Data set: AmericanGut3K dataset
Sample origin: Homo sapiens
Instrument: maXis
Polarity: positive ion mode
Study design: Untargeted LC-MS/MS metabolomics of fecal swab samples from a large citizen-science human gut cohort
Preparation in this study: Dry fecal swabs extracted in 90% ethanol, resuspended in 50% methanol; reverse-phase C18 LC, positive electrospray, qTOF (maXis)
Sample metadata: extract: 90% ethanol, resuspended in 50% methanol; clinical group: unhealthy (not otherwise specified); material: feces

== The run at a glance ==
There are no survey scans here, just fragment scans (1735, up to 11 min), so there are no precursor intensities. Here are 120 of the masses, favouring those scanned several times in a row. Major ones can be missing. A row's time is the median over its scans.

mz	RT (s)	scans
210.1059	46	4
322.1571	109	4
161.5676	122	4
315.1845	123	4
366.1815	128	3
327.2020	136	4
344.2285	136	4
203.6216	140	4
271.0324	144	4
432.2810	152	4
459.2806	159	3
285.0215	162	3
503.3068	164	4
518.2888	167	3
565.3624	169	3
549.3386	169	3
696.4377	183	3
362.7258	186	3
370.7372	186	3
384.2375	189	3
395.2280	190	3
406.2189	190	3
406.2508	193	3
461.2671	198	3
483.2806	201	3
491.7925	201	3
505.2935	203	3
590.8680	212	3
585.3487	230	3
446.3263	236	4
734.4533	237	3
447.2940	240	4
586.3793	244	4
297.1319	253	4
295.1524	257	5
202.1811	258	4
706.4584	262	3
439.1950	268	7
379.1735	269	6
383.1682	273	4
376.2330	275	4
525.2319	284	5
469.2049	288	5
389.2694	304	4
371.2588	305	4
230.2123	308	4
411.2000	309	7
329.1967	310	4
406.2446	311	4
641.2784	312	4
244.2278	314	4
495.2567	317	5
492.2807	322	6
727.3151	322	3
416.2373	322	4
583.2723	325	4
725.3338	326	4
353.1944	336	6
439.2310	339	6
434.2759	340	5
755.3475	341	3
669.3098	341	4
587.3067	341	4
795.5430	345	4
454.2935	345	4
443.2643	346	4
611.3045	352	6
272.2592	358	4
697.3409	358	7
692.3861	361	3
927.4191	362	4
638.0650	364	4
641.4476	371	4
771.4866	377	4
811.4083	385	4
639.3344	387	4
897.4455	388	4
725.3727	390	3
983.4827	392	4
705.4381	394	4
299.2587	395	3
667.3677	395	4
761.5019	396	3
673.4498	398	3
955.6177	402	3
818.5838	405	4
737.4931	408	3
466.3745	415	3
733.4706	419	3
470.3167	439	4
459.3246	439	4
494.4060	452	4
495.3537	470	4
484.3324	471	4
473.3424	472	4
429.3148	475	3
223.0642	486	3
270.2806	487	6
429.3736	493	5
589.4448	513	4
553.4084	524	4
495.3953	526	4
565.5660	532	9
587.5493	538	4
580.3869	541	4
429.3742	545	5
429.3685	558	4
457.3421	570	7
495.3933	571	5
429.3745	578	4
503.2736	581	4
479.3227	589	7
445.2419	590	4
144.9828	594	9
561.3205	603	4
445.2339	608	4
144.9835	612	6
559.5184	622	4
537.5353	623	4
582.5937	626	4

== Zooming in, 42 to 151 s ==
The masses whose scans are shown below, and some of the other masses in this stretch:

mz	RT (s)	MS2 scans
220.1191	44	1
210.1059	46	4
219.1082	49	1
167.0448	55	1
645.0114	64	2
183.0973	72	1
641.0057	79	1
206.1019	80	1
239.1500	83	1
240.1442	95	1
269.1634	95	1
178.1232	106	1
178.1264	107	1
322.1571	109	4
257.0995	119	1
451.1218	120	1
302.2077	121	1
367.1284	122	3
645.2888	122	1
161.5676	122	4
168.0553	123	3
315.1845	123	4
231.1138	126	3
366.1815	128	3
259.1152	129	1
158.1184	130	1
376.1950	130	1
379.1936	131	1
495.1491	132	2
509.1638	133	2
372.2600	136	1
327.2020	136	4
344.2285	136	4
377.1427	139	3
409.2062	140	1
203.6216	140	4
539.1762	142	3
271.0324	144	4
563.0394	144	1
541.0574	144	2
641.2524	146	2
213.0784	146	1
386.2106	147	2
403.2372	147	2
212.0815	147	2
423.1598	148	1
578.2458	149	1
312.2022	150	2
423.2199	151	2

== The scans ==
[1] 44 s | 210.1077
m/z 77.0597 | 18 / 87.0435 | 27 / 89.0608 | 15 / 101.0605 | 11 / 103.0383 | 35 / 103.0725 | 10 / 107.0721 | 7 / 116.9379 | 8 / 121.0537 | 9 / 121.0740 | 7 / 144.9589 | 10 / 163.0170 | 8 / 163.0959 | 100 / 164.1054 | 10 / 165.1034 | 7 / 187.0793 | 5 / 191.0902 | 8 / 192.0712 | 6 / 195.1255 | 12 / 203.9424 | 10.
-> Fragments with one fitting formula: 103.0383 C4H7O3+, 87.0435 C4H7O2+, 77.0597 C3H9O2+.

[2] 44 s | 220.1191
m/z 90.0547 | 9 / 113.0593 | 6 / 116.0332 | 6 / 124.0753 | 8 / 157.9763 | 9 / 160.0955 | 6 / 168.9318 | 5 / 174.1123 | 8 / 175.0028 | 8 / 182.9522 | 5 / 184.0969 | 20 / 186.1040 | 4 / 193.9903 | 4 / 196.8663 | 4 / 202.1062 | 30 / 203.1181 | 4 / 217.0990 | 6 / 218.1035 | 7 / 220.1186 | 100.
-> Likely formula C9H17NO5 ([M+H]+, ion C9H18NO5+). Confidence 0.87.
Fragment ions: 220.1186 precursor | 202.1062 C9H16NO4+ loss of H2O | 184.0969 C9H14NO3+ loss of 2 H2O | 174.1123 C8H16NO3+ loss of CH2O2 | 160.0955 C7H14NO3+ loss of C2H4O2 | 124.0753 C7H10NO+ | 116.0332 C4H6NO3+ loss of C5H12O2 | 113.0593 C6H9O2+ loss of C3H9NO3 | 90.0547 C3H8NO2+ loss of C6H10O3
Possible structures for C9H17NO5 [M+H]+ (probability): pantothenic acid, CC(C)(CO)C(O)C(=O)NCCC(=O)O (0.43) | 2-[(2,4-dihydroxy-3,3-dimethylbutanoyl)amino]propanoic acid, CC(NC(=O)C(O)C(C)(C)CO)C(=O)O (0.04) | something else (0.53)

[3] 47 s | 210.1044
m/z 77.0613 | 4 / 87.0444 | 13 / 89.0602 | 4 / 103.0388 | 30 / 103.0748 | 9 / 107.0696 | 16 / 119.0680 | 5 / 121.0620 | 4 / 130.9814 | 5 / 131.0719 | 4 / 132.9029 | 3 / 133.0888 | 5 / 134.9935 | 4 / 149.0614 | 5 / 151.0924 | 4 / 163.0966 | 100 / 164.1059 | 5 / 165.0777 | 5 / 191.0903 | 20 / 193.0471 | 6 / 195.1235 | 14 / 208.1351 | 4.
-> Unassigned.

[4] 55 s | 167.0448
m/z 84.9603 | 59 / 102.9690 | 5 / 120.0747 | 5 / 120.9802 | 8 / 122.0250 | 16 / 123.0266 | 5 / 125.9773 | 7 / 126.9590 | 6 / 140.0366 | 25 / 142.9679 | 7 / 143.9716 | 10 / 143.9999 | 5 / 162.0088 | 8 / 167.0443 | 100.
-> Best ion formula, uncertain: C7H7N2O3+. A better scan would help confirm this.

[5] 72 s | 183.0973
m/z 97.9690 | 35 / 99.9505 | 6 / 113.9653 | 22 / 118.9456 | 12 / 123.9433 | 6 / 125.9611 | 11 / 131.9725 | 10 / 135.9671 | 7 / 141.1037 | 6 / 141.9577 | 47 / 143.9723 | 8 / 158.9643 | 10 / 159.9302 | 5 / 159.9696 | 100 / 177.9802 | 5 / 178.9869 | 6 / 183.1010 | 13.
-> Reads as inorganic or metal-containing ion. Confidence 0.80.

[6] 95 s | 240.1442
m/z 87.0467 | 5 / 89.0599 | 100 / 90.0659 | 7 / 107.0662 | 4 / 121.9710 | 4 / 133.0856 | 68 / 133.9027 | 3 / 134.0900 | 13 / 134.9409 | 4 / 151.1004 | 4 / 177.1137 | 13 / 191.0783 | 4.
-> Best ion formula, uncertain: C9H22NO6+. The call may need more than this one scan. Confidence 0.68.
Fragment ions: 89.0599 C4H9O2+ loss of C5H13NO4
Possible structures for C9H18O6 [M+NH4]+ (probability): 2-[2-[2-(2-hydroxyethoxy)ethoxy]ethoxy]ethyl formate, O=COCCOCCOCCOCCO (0.46) | something else (0.54)

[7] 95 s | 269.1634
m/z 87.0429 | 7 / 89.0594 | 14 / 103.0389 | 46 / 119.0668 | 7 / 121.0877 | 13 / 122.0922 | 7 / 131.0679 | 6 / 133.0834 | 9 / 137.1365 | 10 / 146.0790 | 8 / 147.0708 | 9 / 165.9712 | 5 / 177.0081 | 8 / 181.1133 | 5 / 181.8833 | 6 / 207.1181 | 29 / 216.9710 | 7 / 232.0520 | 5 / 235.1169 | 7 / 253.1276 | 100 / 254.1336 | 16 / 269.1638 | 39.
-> Fragments with one fitting formula: 89.0594 C4H9O2+.

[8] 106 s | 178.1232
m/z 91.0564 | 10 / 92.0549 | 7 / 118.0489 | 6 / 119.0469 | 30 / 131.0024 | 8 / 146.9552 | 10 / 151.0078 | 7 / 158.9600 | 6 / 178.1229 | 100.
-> Best ion formula, uncertain: C11H16NO+.

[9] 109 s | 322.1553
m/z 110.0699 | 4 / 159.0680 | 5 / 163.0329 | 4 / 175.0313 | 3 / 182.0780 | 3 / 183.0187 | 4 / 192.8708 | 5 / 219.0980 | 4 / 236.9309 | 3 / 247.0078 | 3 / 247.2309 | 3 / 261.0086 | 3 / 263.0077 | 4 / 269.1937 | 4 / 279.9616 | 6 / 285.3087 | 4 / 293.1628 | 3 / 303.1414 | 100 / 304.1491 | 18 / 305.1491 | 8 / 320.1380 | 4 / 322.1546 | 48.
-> Best ion formula, uncertain: C19H20N3O2+. A better scan would help confirm this.

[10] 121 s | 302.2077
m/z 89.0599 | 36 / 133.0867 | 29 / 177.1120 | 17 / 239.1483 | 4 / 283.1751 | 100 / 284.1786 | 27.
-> Reads as magnesium adduct ion (MgC16H31O2Na+). Confidence 0.53.

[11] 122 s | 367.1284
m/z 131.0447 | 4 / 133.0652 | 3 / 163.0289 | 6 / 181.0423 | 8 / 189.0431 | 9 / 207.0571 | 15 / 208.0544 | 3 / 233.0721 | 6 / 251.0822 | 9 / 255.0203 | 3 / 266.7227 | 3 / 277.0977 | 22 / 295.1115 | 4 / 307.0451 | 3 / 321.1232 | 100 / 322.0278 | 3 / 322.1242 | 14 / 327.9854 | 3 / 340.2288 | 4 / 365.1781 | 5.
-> Likely formula C20H18N2O5 ([M+H]+, ion C20H19N2O5+). A better scan would help confirm this. Confidence 0.72.
Fragment ions: 321.1232 C19H17N2O3+ loss of CH2O2 | 277.0977 C17H13N2O2+ loss of C3H6O3 | 251.0822 C15H11N2O2+ loss of C5H8O3 | 131.0447 C4H7N2O3+

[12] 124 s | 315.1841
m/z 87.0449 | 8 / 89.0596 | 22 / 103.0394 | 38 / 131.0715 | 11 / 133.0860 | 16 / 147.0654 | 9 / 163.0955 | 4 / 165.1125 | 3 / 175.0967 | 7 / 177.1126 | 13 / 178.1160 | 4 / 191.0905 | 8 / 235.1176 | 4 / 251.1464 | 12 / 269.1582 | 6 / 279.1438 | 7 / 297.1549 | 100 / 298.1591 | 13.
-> Reads as magnesium adduct ion (MgC15H31O3S+). Confidence 0.50.

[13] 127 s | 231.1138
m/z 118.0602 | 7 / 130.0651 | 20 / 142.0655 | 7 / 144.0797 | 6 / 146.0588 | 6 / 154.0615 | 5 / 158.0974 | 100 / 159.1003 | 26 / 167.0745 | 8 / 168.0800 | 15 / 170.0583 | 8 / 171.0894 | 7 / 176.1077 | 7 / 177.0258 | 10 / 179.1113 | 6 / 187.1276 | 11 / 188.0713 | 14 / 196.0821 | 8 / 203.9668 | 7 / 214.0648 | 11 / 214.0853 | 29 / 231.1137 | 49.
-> The ion is C13H15N2O2+. A better scan would help confirm this.

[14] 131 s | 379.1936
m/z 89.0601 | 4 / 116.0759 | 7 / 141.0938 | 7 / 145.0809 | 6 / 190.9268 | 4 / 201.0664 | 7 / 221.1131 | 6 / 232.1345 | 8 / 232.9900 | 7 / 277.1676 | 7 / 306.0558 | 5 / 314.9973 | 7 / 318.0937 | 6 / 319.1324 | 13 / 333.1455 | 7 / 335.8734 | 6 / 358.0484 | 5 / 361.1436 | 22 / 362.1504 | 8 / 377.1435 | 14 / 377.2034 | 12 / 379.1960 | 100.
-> Best ion formula, uncertain: C16H28N4NaO5+. This ion alone may not settle the call.

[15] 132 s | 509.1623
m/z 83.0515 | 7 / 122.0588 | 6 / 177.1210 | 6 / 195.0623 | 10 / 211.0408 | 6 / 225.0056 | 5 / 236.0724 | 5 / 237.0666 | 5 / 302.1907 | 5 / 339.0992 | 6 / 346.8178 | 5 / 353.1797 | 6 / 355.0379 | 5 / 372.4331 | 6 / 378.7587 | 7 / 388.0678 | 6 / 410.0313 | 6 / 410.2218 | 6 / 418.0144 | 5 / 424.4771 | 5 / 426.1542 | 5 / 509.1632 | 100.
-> Best ion formula, uncertain: C22H30NaO12+. A better scan would help confirm this.

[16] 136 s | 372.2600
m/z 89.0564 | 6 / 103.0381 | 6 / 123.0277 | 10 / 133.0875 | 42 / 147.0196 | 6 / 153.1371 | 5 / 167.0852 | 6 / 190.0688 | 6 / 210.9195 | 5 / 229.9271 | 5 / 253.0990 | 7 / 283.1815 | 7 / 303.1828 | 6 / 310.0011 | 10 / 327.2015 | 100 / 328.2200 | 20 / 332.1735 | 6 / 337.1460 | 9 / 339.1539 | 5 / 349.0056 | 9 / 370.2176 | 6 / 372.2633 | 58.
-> Precursor loses C2H7N to 327.2015. Fragments with one fitting formula: 103.0381 C4H7O3+.

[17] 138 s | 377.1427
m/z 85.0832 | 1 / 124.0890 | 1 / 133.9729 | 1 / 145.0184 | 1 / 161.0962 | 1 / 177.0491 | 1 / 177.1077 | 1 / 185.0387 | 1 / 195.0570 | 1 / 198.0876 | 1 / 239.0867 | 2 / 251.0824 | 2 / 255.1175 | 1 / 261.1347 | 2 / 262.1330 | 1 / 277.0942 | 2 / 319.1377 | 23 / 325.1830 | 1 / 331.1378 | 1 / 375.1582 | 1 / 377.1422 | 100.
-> Best ion formula, uncertain: C14H26NaO10+. A better scan would help confirm this. Confidence 0.82.

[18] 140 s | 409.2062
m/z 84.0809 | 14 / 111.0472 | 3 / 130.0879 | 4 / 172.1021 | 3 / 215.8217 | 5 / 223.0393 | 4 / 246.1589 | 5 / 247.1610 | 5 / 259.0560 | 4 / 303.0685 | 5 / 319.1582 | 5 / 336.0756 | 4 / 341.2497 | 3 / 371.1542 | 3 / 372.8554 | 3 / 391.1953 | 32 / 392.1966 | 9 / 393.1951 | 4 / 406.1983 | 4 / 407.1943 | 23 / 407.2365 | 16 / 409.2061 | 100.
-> Precursor loses H2O to 391.1953. Fragments with one fitting formula: 84.0809 C5H10N+.

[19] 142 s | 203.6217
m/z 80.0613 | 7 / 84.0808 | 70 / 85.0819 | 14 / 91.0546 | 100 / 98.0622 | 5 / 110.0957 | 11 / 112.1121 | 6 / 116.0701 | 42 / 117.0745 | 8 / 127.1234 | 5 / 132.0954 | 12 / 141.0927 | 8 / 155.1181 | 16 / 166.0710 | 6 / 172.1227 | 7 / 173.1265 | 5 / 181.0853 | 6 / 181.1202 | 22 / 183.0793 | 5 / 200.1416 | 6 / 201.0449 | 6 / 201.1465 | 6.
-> Not annotated.

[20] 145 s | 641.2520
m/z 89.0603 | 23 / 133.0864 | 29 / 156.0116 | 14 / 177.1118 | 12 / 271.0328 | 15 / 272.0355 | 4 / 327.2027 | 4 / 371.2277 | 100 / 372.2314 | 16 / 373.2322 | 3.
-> Fragments with one fitting formula: 89.0603 C4H9O2+.

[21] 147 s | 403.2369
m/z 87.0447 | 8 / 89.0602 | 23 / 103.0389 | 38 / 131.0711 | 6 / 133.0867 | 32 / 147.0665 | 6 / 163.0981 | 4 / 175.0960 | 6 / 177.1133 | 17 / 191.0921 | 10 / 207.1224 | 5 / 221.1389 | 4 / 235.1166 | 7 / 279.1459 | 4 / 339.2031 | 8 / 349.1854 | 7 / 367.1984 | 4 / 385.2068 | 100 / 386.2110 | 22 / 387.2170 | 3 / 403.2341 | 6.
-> Reads as magnesium adduct ion (MgC14H36N4O6Na+). Confidence 0.73.

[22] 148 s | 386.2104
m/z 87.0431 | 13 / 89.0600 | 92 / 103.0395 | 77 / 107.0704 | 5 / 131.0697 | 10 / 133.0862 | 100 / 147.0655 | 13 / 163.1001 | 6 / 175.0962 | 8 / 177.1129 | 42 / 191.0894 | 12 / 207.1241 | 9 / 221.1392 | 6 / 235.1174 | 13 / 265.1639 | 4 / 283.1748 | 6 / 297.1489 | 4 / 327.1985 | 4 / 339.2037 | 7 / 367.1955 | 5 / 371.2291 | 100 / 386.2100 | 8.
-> Reads as magnesium adduct ion (MgC13H34N2O9+). Confidence 0.74.

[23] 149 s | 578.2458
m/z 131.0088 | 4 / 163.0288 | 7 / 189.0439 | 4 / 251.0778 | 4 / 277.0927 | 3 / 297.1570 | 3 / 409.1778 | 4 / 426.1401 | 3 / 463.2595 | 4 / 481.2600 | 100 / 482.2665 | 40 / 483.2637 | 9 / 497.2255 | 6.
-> Best ion formula, uncertain: C26H36N5O10+. This ion alone may not settle the call. Much of the strong signal is not assigned to this ion.

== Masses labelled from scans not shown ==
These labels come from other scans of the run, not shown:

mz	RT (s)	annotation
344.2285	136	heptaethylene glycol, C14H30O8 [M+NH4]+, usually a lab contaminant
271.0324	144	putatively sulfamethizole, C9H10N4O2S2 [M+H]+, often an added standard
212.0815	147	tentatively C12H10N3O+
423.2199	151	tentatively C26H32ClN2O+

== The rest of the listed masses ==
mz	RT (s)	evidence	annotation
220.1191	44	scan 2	probably C9H17NO5 [M+H]+
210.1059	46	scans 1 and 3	unknown
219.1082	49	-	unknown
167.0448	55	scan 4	tentatively C7H7N2O3+
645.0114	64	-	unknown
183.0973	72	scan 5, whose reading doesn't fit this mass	unknown
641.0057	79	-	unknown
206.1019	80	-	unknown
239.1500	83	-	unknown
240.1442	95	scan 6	tentatively C9H22NO6+
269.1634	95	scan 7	unknown
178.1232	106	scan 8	tentatively C11H16NO+
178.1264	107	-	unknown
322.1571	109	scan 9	tentatively C19H20N3O2+
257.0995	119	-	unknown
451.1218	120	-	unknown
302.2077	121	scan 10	probably a magnesium adduct ion
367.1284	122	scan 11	probably C20H18N2O5 [M+H]+
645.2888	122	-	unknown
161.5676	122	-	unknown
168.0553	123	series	likely an ethoxylated polymer, in a series 44.026 Da apart in neutral mass
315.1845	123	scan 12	probably a magnesium adduct ion
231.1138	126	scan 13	probably C13H15N2O2+
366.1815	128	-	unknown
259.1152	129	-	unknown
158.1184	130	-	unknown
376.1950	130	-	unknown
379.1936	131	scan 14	tentatively C16H28N4NaO5+
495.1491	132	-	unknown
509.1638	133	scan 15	tentatively C22H30NaO12+
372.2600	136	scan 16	unknown
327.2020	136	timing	probably [M+H]+ of the molecule that gives 344.2285 (heptaethylene glycol), usually a lab contaminant
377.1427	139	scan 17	tentatively C14H26NaO10+
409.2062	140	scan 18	unknown
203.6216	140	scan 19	unknown
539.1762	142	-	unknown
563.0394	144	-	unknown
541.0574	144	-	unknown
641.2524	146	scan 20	unknown
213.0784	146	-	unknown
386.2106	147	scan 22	probably a magnesium adduct ion
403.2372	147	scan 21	probably a magnesium adduct ion
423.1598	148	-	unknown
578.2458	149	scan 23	tentatively C26H36N5O10+ (the spectrum may be mixed)
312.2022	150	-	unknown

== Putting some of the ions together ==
- At 136 s, 2 masses probably come from one molecule, heptaethylene glycol (C14H30O8), usually a lab contaminant: 344.2285 [M+NH4]+ and 327.2020 [M+H]+.